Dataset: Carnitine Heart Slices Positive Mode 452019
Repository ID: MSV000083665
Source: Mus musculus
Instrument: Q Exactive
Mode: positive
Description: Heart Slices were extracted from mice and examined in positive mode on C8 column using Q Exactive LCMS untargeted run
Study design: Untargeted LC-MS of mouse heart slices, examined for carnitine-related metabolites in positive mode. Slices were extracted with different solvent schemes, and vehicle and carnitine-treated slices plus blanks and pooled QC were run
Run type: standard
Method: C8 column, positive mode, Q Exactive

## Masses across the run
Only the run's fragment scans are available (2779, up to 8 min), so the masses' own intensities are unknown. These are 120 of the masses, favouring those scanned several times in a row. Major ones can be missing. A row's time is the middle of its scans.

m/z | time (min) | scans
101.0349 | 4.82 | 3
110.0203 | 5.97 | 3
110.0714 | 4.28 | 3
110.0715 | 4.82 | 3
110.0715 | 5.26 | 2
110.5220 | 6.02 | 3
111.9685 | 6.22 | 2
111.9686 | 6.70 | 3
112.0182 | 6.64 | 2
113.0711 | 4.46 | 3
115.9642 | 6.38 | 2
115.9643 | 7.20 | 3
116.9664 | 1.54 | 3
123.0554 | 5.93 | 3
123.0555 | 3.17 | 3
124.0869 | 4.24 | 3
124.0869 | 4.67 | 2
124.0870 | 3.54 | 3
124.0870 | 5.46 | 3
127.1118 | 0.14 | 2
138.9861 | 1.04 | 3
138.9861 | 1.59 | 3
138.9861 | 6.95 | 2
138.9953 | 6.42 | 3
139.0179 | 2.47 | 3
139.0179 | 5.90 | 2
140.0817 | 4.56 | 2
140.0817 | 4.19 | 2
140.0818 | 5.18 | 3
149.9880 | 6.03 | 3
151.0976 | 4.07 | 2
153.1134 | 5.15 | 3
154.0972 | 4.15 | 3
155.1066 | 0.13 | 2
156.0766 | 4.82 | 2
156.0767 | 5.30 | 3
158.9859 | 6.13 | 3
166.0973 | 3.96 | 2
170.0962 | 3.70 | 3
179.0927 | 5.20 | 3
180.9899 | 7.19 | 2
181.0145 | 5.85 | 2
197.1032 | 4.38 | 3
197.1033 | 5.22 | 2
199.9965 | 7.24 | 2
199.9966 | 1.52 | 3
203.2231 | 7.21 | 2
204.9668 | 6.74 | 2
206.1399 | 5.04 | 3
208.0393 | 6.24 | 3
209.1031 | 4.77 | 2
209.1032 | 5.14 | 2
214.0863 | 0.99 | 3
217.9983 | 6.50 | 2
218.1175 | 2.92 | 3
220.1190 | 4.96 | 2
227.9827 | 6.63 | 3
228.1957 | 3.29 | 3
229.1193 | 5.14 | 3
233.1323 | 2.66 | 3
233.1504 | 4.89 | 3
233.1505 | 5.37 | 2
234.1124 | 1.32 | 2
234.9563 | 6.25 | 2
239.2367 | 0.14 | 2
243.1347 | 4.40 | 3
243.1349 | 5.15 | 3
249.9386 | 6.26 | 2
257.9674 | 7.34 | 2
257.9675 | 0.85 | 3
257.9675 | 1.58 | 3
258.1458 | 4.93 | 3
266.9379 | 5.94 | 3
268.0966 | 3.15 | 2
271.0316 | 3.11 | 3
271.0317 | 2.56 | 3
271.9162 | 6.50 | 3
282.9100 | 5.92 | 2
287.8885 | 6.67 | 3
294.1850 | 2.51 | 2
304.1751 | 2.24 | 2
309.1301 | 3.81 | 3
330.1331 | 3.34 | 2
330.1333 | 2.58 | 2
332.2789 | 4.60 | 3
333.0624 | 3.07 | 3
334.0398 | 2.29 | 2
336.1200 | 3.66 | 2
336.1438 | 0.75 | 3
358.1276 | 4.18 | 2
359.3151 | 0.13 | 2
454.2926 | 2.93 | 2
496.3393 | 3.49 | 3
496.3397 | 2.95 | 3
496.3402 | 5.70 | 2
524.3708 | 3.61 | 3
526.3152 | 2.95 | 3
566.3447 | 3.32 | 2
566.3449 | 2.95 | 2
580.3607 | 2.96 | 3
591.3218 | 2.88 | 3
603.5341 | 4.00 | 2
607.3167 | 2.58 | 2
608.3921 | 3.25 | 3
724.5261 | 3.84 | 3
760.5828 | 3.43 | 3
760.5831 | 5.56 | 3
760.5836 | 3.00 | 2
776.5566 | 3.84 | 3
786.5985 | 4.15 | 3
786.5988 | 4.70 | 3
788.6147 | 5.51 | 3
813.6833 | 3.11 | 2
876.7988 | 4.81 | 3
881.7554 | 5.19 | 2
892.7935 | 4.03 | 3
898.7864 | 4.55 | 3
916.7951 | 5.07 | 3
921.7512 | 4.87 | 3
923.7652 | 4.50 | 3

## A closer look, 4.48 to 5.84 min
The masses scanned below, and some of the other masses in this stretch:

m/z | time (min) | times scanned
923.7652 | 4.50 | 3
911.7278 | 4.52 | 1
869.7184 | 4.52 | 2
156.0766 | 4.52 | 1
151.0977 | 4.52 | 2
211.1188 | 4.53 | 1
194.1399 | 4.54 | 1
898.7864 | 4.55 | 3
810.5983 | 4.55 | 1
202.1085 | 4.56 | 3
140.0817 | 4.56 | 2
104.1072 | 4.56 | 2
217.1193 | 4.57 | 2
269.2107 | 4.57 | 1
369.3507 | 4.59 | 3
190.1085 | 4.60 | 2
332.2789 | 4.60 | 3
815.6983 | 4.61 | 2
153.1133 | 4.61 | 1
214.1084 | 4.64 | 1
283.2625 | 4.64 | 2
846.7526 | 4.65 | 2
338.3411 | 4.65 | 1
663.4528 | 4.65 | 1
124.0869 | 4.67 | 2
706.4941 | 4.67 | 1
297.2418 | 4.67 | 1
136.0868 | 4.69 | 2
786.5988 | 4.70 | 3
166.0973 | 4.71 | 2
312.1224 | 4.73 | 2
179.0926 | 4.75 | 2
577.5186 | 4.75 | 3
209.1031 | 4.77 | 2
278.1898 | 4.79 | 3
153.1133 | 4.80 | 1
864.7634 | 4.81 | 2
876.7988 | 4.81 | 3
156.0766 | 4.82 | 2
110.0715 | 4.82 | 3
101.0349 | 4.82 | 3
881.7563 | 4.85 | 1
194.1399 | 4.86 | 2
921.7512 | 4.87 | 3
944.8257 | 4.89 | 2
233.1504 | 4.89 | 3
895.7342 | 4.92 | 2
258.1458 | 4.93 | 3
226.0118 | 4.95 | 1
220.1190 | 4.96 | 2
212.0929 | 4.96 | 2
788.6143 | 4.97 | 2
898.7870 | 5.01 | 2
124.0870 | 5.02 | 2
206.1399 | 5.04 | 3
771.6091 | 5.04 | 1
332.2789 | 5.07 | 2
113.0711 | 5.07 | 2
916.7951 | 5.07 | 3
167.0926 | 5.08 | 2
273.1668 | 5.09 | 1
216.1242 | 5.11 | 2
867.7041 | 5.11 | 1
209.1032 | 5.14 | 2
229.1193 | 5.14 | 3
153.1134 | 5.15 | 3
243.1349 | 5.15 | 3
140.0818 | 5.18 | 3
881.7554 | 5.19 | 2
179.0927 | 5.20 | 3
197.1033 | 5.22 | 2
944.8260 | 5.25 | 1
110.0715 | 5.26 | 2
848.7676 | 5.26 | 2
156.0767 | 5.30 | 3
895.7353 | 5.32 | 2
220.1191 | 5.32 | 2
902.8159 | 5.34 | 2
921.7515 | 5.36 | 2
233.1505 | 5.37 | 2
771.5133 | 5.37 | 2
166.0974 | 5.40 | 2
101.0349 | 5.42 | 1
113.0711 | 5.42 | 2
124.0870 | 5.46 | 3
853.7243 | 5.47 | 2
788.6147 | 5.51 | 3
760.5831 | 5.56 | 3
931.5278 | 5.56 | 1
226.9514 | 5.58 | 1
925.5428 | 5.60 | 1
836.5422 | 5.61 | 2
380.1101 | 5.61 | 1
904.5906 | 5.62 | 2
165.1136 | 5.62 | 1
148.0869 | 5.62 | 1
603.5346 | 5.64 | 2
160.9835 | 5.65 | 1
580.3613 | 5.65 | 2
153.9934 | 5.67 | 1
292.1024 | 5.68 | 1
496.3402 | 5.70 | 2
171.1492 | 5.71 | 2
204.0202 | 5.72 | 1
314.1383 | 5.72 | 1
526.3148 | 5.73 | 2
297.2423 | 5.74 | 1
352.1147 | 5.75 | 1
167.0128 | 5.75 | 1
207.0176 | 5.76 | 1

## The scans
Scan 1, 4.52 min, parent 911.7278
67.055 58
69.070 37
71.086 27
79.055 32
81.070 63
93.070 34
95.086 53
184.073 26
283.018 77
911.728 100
Fragments with one fitting formula: 95.086 C7H11+, 93.070 C7H9+, 81.070 C6H9+, 79.055 C6H7+, 71.086 C5H11+, 69.070 C5H9+, 67.055 C5H7+.

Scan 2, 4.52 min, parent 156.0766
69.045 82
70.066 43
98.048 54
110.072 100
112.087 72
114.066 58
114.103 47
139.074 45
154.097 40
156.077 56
C6H10N3O2+; most likely C6H9N3O2 as [M+H]+. No structure assigned.
Annotated peaks: 156.077 C6H10N3O2+ precursor; 139.074 C6H9N3O+•; 114.066 C4H8N3O+; 112.087 C5H10N3+; 110.072 C5H8N3+; 70.066 C4H8N+; 69.045 C3H5N2+

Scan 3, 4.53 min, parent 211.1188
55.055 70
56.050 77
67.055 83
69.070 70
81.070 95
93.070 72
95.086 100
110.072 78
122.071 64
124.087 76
Tentative composition C9H15N4O2+. The call may need more than this one scan.
Annotated peaks: 124.087 C6H10N3+; 122.071 C6H8N3+; 110.072 C5H8N3+; 95.086 C7H11+; 93.070 C7H9+; 81.070 C6H9+; 69.070 C5H9+; 67.055 C5H7+; 56.050 C3H6N+; 55.055 C4H7+

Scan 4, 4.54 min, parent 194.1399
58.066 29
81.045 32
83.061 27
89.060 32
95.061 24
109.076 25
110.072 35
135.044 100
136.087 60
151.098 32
Tentative composition C9H16N5+.
Annotated peaks: 151.098 C7H11N4+; 136.087 C7H10N3+; 110.072 C5H8N3+; 109.076 C6H9N2+; 95.061 C5H7N2+; 83.061 C4H7N2+; 81.045 C4H5N2+; 58.066 C3H8N+

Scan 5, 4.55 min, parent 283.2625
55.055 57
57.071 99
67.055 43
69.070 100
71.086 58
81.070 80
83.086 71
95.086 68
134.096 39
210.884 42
[M+H]+ of C18H34O2. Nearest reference: FA 18:1; the fit is partial. Double-bond position and branching are not determined.
Annotated peaks: 95.086 C7H11+; 83.086 C6H11+; 81.070 C6H9+; 71.086 C5H11+; 69.070 C5H9+; 67.055 C5H7+; 57.071 C4H9+; 55.055 C4H7+

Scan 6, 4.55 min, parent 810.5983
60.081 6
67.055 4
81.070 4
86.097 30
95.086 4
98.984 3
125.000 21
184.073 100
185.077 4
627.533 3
C46H85NO8P+; most likely C46H84NO8P as [M+H]+. No structure assigned.
Annotated peaks: 184.073 C5H15NO4P+; 125.000 C2H6O4P+; 95.086 C7H11+; 86.097 C5H12N+; 81.070 C6H9+; 67.055 C5H7+; 60.081 C3H10N+

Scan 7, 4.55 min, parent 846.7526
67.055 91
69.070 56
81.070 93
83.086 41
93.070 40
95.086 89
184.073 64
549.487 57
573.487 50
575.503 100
Precursor ion composition C53H100NO6+; no structure assigned.
Annotated peaks: 575.503 C37H67O4+; 573.487 C37H65O4+; 549.487 C35H65O4+; 95.086 C7H11+; 93.070 C7H9+; 83.086 C6H11+; 81.070 C6H9+; 69.070 C5H9+; 67.055 C5H7+

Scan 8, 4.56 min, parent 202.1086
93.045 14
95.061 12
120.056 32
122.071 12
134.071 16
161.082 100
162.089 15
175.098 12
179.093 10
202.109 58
The ion is C10H12N5+.
Annotated peaks: 202.109 C10H12N5+ precursor; 175.098 C9H11N4+; 161.082 C8H9N4+; 134.071 C7H8N3+; 122.071 C6H8N3+; 120.056 C6H6N3+; 95.061 C5H7N2+; 93.045 C5H5N2+

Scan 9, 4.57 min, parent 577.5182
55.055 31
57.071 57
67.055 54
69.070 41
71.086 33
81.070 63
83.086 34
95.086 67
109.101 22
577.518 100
The ion is C37H69O4+.
Annotated peaks: 577.518 C37H69O4+ precursor; 109.101 C8H13+; 95.086 C7H11+; 83.086 C6H11+; 81.070 C6H9+; 71.086 C5H11+; 69.070 C5H9+; 67.055 C5H7+; 57.071 C4H9+; 55.055 C4H7+

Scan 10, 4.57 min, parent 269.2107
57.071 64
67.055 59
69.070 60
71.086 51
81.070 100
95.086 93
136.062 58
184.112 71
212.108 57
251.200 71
The ion is C16H29O3+.
Annotated peaks: 95.086 C7H11+; 81.070 C6H9+; 71.086 C5H11+; 69.070 C5H9+; 67.055 C5H7+; 57.071 C4H9+

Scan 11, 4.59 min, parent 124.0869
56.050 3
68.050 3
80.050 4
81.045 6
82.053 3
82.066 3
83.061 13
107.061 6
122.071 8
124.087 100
The ion is C6H10N3+.
Annotated peaks: 124.087 C6H10N3+ precursor; 107.061 C6H7N2+; 83.061 C4H7N2+; 82.066 C5H8N+; 81.045 C4H5N2+; 80.050 C5H6N+; 68.050 C4H6N+; 56.050 C3H6N+

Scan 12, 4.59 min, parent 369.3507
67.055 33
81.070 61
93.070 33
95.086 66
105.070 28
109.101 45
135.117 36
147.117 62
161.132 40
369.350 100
The ion is C27H45+.
Annotated peaks: 369.350 C27H45+ precursor; 161.132 C12H17+; 147.117 C11H15+; 135.117 C10H15+; 109.101 C8H13+; 105.070 C8H9+; 95.086 C7H11+; 93.070 C7H9+; 81.070 C6H9+; 67.055 C5H7+

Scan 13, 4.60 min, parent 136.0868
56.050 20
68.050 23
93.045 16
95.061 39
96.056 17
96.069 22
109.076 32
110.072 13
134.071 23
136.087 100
The ion is C7H10N3+.
Annotated peaks: 136.087 C7H10N3+ precursor; 110.072 C5H8N3+; 109.076 C6H9N2+; 96.056 C4H6N3+; 95.061 C5H7N2+; 93.045 C5H5N2+; 68.050 C4H6N+; 56.050 C3H6N+

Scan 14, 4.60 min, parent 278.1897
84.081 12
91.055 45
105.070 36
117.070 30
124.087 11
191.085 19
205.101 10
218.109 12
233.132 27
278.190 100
The ion is C20H24N+.
Annotated peaks: 278.190 C20H24N+ precursor; 233.132 C18H17+; 218.109 C17H14+•; 205.101 C16H13+; 191.085 C15H11+; 117.070 C9H9+; 105.070 C8H9+; 91.055 C7H7+; 84.081 C5H10N+

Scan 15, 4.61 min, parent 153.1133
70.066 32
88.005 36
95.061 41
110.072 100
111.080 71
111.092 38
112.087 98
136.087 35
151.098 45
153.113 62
The ion is C7H13N4+.
Annotated peaks: 153.113 C7H13N4+ precursor; 136.087 C7H10N3+; 112.087 C5H10N3+; 111.092 C6H11N2+; 110.072 C5H8N3+; 95.061 C5H7N2+; 70.066 C4H8N+

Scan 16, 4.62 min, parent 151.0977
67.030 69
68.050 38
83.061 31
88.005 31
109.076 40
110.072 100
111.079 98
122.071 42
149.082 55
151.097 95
The ion is C7H11N4+.
Annotated peaks: 151.097 C7H11N4+ precursor; 122.071 C6H8N3+; 110.072 C5H8N3+; 109.076 C6H9N2+; 83.061 C4H7N2+; 68.050 C4H6N+; 67.030 C3H3N2+

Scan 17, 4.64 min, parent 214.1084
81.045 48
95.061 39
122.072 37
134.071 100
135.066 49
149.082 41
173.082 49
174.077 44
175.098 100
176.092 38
Tentative composition C11H12N5+. The call may need more than this one scan.
Annotated peaks: 175.098 C9H11N4+; 174.077 C8H8N5+; 173.082 C9H9N4+; 149.082 C7H9N4+; 135.066 C6H7N4+; 134.071 C7H8N3+; 122.072 C6H8N3+; 95.061 C5H7N2+; 81.045 C4H5N2+

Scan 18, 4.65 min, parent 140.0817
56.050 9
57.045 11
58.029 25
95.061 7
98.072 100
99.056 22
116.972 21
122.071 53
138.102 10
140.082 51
C6H10N3O+; most likely C6H9N3O as [M+H]+. No structure assigned.
Annotated peaks: 140.082 C6H10N3O+ precursor; 122.071 C6H8N3+; 99.056 C4H7N2O+; 98.072 C4H8N3+; 95.061 C5H7N2+; 58.029 C2H4NO+; 57.045 C2H5N2+; 56.050 C3H6N+

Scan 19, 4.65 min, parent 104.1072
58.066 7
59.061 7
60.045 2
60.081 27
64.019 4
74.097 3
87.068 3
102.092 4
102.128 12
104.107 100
Tentative composition C5H14NO+.
Annotated peaks: 104.107 C5H14NO+ precursor; 74.097 C4H12N+; 60.081 C3H10N+; 60.045 C2H6NO+; 58.066 C3H8N+

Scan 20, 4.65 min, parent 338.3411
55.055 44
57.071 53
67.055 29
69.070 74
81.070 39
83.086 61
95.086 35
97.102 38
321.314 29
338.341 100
C22H43NO, seen as [M+H]+: FA 22:1 amide. The chain is known only by its carbons and double bonds.
Annotated peaks: 338.341 C22H44NO+ precursor; 97.102 C7H13+; 95.086 C7H11+; 83.086 C6H11+; 81.070 C6H9+; 69.070 C5H9+; 67.055 C5H7+; 57.071 C4H9+; 55.055 C4H7+

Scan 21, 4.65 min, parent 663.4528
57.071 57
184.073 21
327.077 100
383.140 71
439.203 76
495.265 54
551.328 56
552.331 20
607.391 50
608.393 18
Mass differences fit C4H8 to 607.391. Fragments with one fitting formula: 57.071 C4H9+.

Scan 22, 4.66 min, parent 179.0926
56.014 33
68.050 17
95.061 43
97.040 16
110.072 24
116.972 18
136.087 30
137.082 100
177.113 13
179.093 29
The ion is C8H11N4O+.
Annotated peaks: 179.093 C8H11N4O+ precursor; 137.082 C6H9N4+; 136.087 C7H10N3+; 110.072 C5H8N3+; 97.040 C4H5N2O+; 95.061 C5H7N2+; 68.050 C4H6N+; 56.014 C2H2NO+

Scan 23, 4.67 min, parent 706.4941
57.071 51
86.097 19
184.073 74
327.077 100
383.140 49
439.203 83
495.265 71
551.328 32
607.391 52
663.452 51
Fragments with one fitting formula: 86.097 C5H12N+, 57.071 C4H9+.

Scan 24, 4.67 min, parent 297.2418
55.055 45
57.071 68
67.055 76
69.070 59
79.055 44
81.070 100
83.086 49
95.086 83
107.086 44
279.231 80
The ion is C18H33O3+.
Annotated peaks: 107.086 C8H11+; 95.086 C7H11+; 83.086 C6H11+; 81.070 C6H9+; 79.055 C6H7+; 69.070 C5H9+; 67.055 C5H7+; 57.071 C4H9+; 55.055 C4H7+

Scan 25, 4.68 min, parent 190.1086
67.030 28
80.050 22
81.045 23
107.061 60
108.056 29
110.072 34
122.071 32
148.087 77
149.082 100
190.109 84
The ion is C9H12N5+.
Annotated peaks: 190.109 C9H12N5+ precursor; 149.082 C7H9N4+; 148.087 C8H10N3+; 122.071 C6H8N3+; 110.072 C5H8N3+; 108.056 C5H6N3+; 107.061 C6H7N2+; 81.045 C4H5N2+; 80.050 C5H6N+; 67.030 C3H3N2+

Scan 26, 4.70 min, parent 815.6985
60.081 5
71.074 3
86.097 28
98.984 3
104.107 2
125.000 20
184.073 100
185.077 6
SM 42:1;O2, C47H95N2O6P, [M+H]+; sphingomyelin by its class-specific fragments.
Annotated peaks: 184.073 C5H15NO4P+; 125.000 C2H6O4P+; 86.097 C5H12N+; 60.081 C3H10N+

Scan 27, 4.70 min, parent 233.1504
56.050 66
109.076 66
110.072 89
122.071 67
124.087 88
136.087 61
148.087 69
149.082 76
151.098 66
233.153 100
The ion is C11H17N6+. This ion alone may not settle the call.
Annotated peaks: 233.153 C11H17N6+ precursor; 151.098 C7H11N4+; 149.082 C7H9N4+; 148.087 C8H10N3+; 136.087 C7H10N3+; 124.087 C6H10N3+; 122.071 C6H8N3+; 110.072 C5H8N3+; 109.076 C6H9N2+; 56.050 C3H6N+

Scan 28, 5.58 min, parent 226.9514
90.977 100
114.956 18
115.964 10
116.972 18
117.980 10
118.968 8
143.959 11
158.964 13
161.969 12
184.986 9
Likely salt cluster ion.

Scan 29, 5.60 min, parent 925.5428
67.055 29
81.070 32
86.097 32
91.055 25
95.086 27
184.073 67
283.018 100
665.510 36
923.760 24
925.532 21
Fragments with one fitting formula: 95.086 C7H11+, 91.055 C7H7+, 86.097 C5H12N+, 81.070 C6H9+, 67.055 C5H7+.

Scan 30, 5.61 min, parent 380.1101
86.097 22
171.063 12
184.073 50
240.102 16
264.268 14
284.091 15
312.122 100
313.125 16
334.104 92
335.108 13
Fragments with one fitting formula: 86.097 C5H12N+.

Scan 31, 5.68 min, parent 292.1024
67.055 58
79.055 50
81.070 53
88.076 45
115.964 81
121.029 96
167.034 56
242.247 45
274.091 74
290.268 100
C11H18NO8+; most likely C11H17NO8 as [M+H]+. No structure assigned.
Candidates, with the chance of each: 5-N-Acetyl-2-deoxy-2,3-didehydro-neuraminic acid, CC(=O)NC1C(O)C=C(C(=O)O)OC1C(O)C(O)CO as [M+H]+, p=17%; N-acetylneuraminate, CC(=O)NC1C(O)CC(O)(C(=O)O)OC1C(O)C(O)CO as [M+H-H2O]+, p=17%; CC(=O)NC1C2CC(O)(OC1C(O)C(O)CO)C(=O)O2 as [M+H]+, p=10%; N-acetyl-2,7-anhydro-alpha-neuraminic acid, CC(=O)NC1C(O)CC2(C(=O)O)OC(C(O)CO)C1O2 as [M+H]+, p=4%; CC(=O)NC1C=C(C(=O)O)OC(C(O)C(O)CO)C1O as [M+H]+, p=4%; not listed, p=48%
Annotated peaks: 167.034 C8H7O4+; 121.029 C7H5O2+; 88.076 C4H10NO+; 81.070 C6H9+; 79.055 C6H7+; 67.055 C5H7+

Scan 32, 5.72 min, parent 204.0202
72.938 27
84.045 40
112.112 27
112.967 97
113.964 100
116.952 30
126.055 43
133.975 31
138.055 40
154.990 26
No confident match or formula.

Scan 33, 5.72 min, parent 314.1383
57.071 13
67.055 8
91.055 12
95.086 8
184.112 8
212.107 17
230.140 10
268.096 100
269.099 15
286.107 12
[M+H]+ of C18H19NO4, probably Coumarin 314, CCOC(=O)c1cc2cc3c4c(c2oc1=O)CCCN4CCC3.

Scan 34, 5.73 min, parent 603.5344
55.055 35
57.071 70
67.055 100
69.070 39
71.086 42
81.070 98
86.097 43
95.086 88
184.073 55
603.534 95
Fragments with one fitting formula: 95.086 C7H11+, 86.097 C5H12N+, 81.070 C6H9+, 71.086 C5H11+, 69.070 C5H9+, 67.055 C5H7+, 57.071 C4H9+, 55.055 C4H7+.

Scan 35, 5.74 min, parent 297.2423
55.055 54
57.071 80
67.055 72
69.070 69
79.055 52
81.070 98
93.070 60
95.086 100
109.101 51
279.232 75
Mass differences fit H2O to 279.232. Fragments with one fitting formula: 109.101 C8H13+, 95.086 C7H11+, 93.070 C7H9+, 81.070 C6H9+, 79.055 C6H7+, 69.070 C5H9+, 67.055 C5H7+, 57.071 C4H9+, 55.055 C4H7+.

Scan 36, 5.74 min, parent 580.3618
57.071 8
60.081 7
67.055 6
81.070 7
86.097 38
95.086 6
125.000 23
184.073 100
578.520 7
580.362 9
C28H55NO9P+; most likely C28H54NO9P as [M+H]+. No structure assigned.
Annotated peaks: 580.362 C28H55NO9P+ precursor; 184.073 C5H15NO4P+; 125.000 C2H6O4P+; 95.086 C7H11+; 86.097 C5H12N+; 81.070 C6H9+; 67.055 C5H7+; 60.081 C3H10N+; 57.071 C4H9+

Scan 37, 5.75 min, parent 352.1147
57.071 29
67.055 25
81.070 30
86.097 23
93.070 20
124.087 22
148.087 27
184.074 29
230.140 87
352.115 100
Fragments with one fitting formula: 148.087 C8H10N3+, 124.087 C6H10N3+, 93.070 C7H9+, 86.097 C5H12N+, 81.070 C6H9+, 67.055 C5H7+, 57.071 C4H9+.

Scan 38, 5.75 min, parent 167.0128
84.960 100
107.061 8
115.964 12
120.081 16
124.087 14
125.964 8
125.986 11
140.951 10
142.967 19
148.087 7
Likely inorganic or metal-containing ion.

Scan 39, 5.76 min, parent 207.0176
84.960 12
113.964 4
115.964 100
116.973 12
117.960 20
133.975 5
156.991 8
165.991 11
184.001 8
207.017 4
Likely inorganic or metal-containing ion.

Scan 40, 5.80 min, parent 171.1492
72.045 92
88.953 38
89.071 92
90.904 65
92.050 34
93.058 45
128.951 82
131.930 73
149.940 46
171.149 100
Tentative composition C9H19N2O+.

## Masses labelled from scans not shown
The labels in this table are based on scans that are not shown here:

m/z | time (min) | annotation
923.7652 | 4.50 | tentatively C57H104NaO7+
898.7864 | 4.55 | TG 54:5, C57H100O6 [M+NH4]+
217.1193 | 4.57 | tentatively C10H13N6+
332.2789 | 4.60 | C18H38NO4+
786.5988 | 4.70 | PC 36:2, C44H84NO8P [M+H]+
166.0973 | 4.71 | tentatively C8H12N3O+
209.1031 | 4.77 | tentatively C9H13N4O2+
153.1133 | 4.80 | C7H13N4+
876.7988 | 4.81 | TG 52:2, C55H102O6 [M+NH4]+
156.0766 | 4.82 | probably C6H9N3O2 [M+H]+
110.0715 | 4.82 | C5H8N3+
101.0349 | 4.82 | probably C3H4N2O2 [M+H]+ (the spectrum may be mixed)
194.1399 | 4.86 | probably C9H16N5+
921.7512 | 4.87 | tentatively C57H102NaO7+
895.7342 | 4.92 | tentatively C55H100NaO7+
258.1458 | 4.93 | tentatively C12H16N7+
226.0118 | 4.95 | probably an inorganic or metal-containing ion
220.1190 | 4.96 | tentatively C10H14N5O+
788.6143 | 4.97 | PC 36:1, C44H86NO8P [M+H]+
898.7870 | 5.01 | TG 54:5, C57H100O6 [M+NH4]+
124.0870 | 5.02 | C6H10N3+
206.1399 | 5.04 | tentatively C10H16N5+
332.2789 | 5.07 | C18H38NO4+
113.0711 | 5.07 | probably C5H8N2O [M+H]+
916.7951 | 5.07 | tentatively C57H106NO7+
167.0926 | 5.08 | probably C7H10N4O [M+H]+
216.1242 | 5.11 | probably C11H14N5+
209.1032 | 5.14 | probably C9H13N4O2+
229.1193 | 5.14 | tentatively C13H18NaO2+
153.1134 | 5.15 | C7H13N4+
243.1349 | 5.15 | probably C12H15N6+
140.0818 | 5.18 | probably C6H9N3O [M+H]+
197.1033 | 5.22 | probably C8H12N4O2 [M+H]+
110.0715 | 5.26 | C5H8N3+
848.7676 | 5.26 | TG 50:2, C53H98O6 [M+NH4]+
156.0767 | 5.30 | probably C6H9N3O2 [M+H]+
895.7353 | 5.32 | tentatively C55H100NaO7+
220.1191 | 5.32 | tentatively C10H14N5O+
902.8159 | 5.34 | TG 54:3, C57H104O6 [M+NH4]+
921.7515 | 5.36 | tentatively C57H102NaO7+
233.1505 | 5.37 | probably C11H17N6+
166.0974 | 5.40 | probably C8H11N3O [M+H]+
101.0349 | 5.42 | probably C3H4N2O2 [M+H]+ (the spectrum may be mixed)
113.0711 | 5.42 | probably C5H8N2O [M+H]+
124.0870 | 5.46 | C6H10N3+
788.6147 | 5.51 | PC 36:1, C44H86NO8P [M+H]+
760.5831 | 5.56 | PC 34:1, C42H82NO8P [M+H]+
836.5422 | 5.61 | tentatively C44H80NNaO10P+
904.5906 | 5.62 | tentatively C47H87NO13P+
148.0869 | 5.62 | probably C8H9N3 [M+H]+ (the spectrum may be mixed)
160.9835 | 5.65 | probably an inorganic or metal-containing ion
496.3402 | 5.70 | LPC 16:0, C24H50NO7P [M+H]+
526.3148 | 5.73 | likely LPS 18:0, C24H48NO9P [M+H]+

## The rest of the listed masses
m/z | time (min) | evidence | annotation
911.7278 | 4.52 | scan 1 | unlabelled
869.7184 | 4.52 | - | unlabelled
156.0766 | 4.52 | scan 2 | probably C6H9N3O2 [M+H]+
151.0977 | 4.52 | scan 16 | C7H11N4+
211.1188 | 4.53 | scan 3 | tentatively C9H15N4O2+
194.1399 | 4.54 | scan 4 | tentatively C9H16N5+
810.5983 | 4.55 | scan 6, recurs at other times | probably C46H84NO8P [M+H]+ (perhaps background, or a peak's tail)
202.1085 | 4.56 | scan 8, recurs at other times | C10H12N5+ (perhaps background, or a peak's tail)
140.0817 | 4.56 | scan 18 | probably C6H9N3O [M+H]+
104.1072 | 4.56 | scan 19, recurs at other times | tentatively C5H14NO+ (perhaps background, or a peak's tail)
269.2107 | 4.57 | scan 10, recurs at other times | C16H29O3+ (perhaps background, or a peak's tail)
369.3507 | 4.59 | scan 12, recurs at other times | C27H45+ (perhaps background, or a peak's tail)
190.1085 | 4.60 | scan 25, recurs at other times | C9H12N5+ (perhaps background, or a peak's tail)
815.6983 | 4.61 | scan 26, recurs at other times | SM 42:1;O2, C47H95N2O6P [M+H]+ (perhaps background, or a peak's tail)
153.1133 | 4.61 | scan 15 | C7H13N4+
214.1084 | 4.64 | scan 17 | tentatively C11H12N5+
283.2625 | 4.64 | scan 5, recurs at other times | tentatively FA 18:1 or an isomer, C18H34O2 [M+H]+ (perhaps background, or a peak's tail)
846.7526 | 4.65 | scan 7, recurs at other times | C53H100NO6+ (perhaps background, or a peak's tail)
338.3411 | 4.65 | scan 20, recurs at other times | putatively FA 22:1 amide, C22H43NO [M+H]+, usually a lab contaminant (perhaps background, or a peak's tail)
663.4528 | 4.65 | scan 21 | unlabelled
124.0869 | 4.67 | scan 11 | C6H10N3+
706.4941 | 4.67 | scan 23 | unlabelled
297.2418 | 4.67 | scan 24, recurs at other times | C18H33O3+ (perhaps background, or a peak's tail)
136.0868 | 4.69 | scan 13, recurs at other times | C7H10N3+ (perhaps background, or a peak's tail)
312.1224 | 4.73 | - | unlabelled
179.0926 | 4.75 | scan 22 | C8H11N4O+
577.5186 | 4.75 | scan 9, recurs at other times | C37H69O4+ (perhaps background, or a peak's tail)
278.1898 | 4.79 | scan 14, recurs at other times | C20H24N+ (perhaps background, or a peak's tail)
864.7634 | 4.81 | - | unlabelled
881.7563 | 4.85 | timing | probably [M+Na]+ of the molecule that gives 876.7988 (TG 52:2)
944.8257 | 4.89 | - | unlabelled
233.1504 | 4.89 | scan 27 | probably C11H17N6+
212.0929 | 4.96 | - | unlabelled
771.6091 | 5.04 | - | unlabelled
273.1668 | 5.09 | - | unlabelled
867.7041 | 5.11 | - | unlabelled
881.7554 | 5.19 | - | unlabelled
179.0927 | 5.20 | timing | probably [M+H-H2O]+ of the molecule that gives 197.1033 (C8H12N4O2)
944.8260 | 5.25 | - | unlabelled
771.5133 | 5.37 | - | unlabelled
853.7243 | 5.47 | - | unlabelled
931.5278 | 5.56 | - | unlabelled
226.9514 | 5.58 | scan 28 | probably a salt cluster ion
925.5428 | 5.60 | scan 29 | unlabelled
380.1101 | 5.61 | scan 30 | unlabelled
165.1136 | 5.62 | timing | probably [M+NH4]+ of the molecule that gives 148.0869 (C8H9N3)
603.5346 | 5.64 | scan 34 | unlabelled
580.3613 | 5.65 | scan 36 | probably C28H54NO9P [M+H]+
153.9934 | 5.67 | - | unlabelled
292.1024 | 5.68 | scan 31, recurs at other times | probably C11H17NO8 [M+H]+ (perhaps background, or a peak's tail)
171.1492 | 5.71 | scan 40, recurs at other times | tentatively C9H19N2O+ (perhaps background, or a peak's tail)
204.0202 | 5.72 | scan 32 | unlabelled
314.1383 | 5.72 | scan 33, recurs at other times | likely Coumarin 314, C18H19NO4 [M+H]+, usually a lab contaminant (perhaps background, or a peak's tail)
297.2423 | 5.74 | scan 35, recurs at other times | unlabelled (perhaps background, or a peak's tail)
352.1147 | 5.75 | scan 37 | unlabelled
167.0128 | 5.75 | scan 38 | probably an inorganic or metal-containing ion
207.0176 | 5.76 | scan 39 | probably an inorganic or metal-containing ion

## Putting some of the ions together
- At 4.81 min, 2 masses probably come from one molecule, TG 52:2 (C55H102O6): 876.7988 [M+NH4]+ and 881.7563 [M+Na]+.
- At 5.22 min, 2 masses probably come from one molecule, C8H12N4O2: 197.1033 [M+H]+ and 179.0927 [M+H-H2O]+.
- At 5.62 min, 2 masses probably come from one molecule, C8H9N3: 148.0869 [M+H]+ and 165.1136 [M+NH4]+.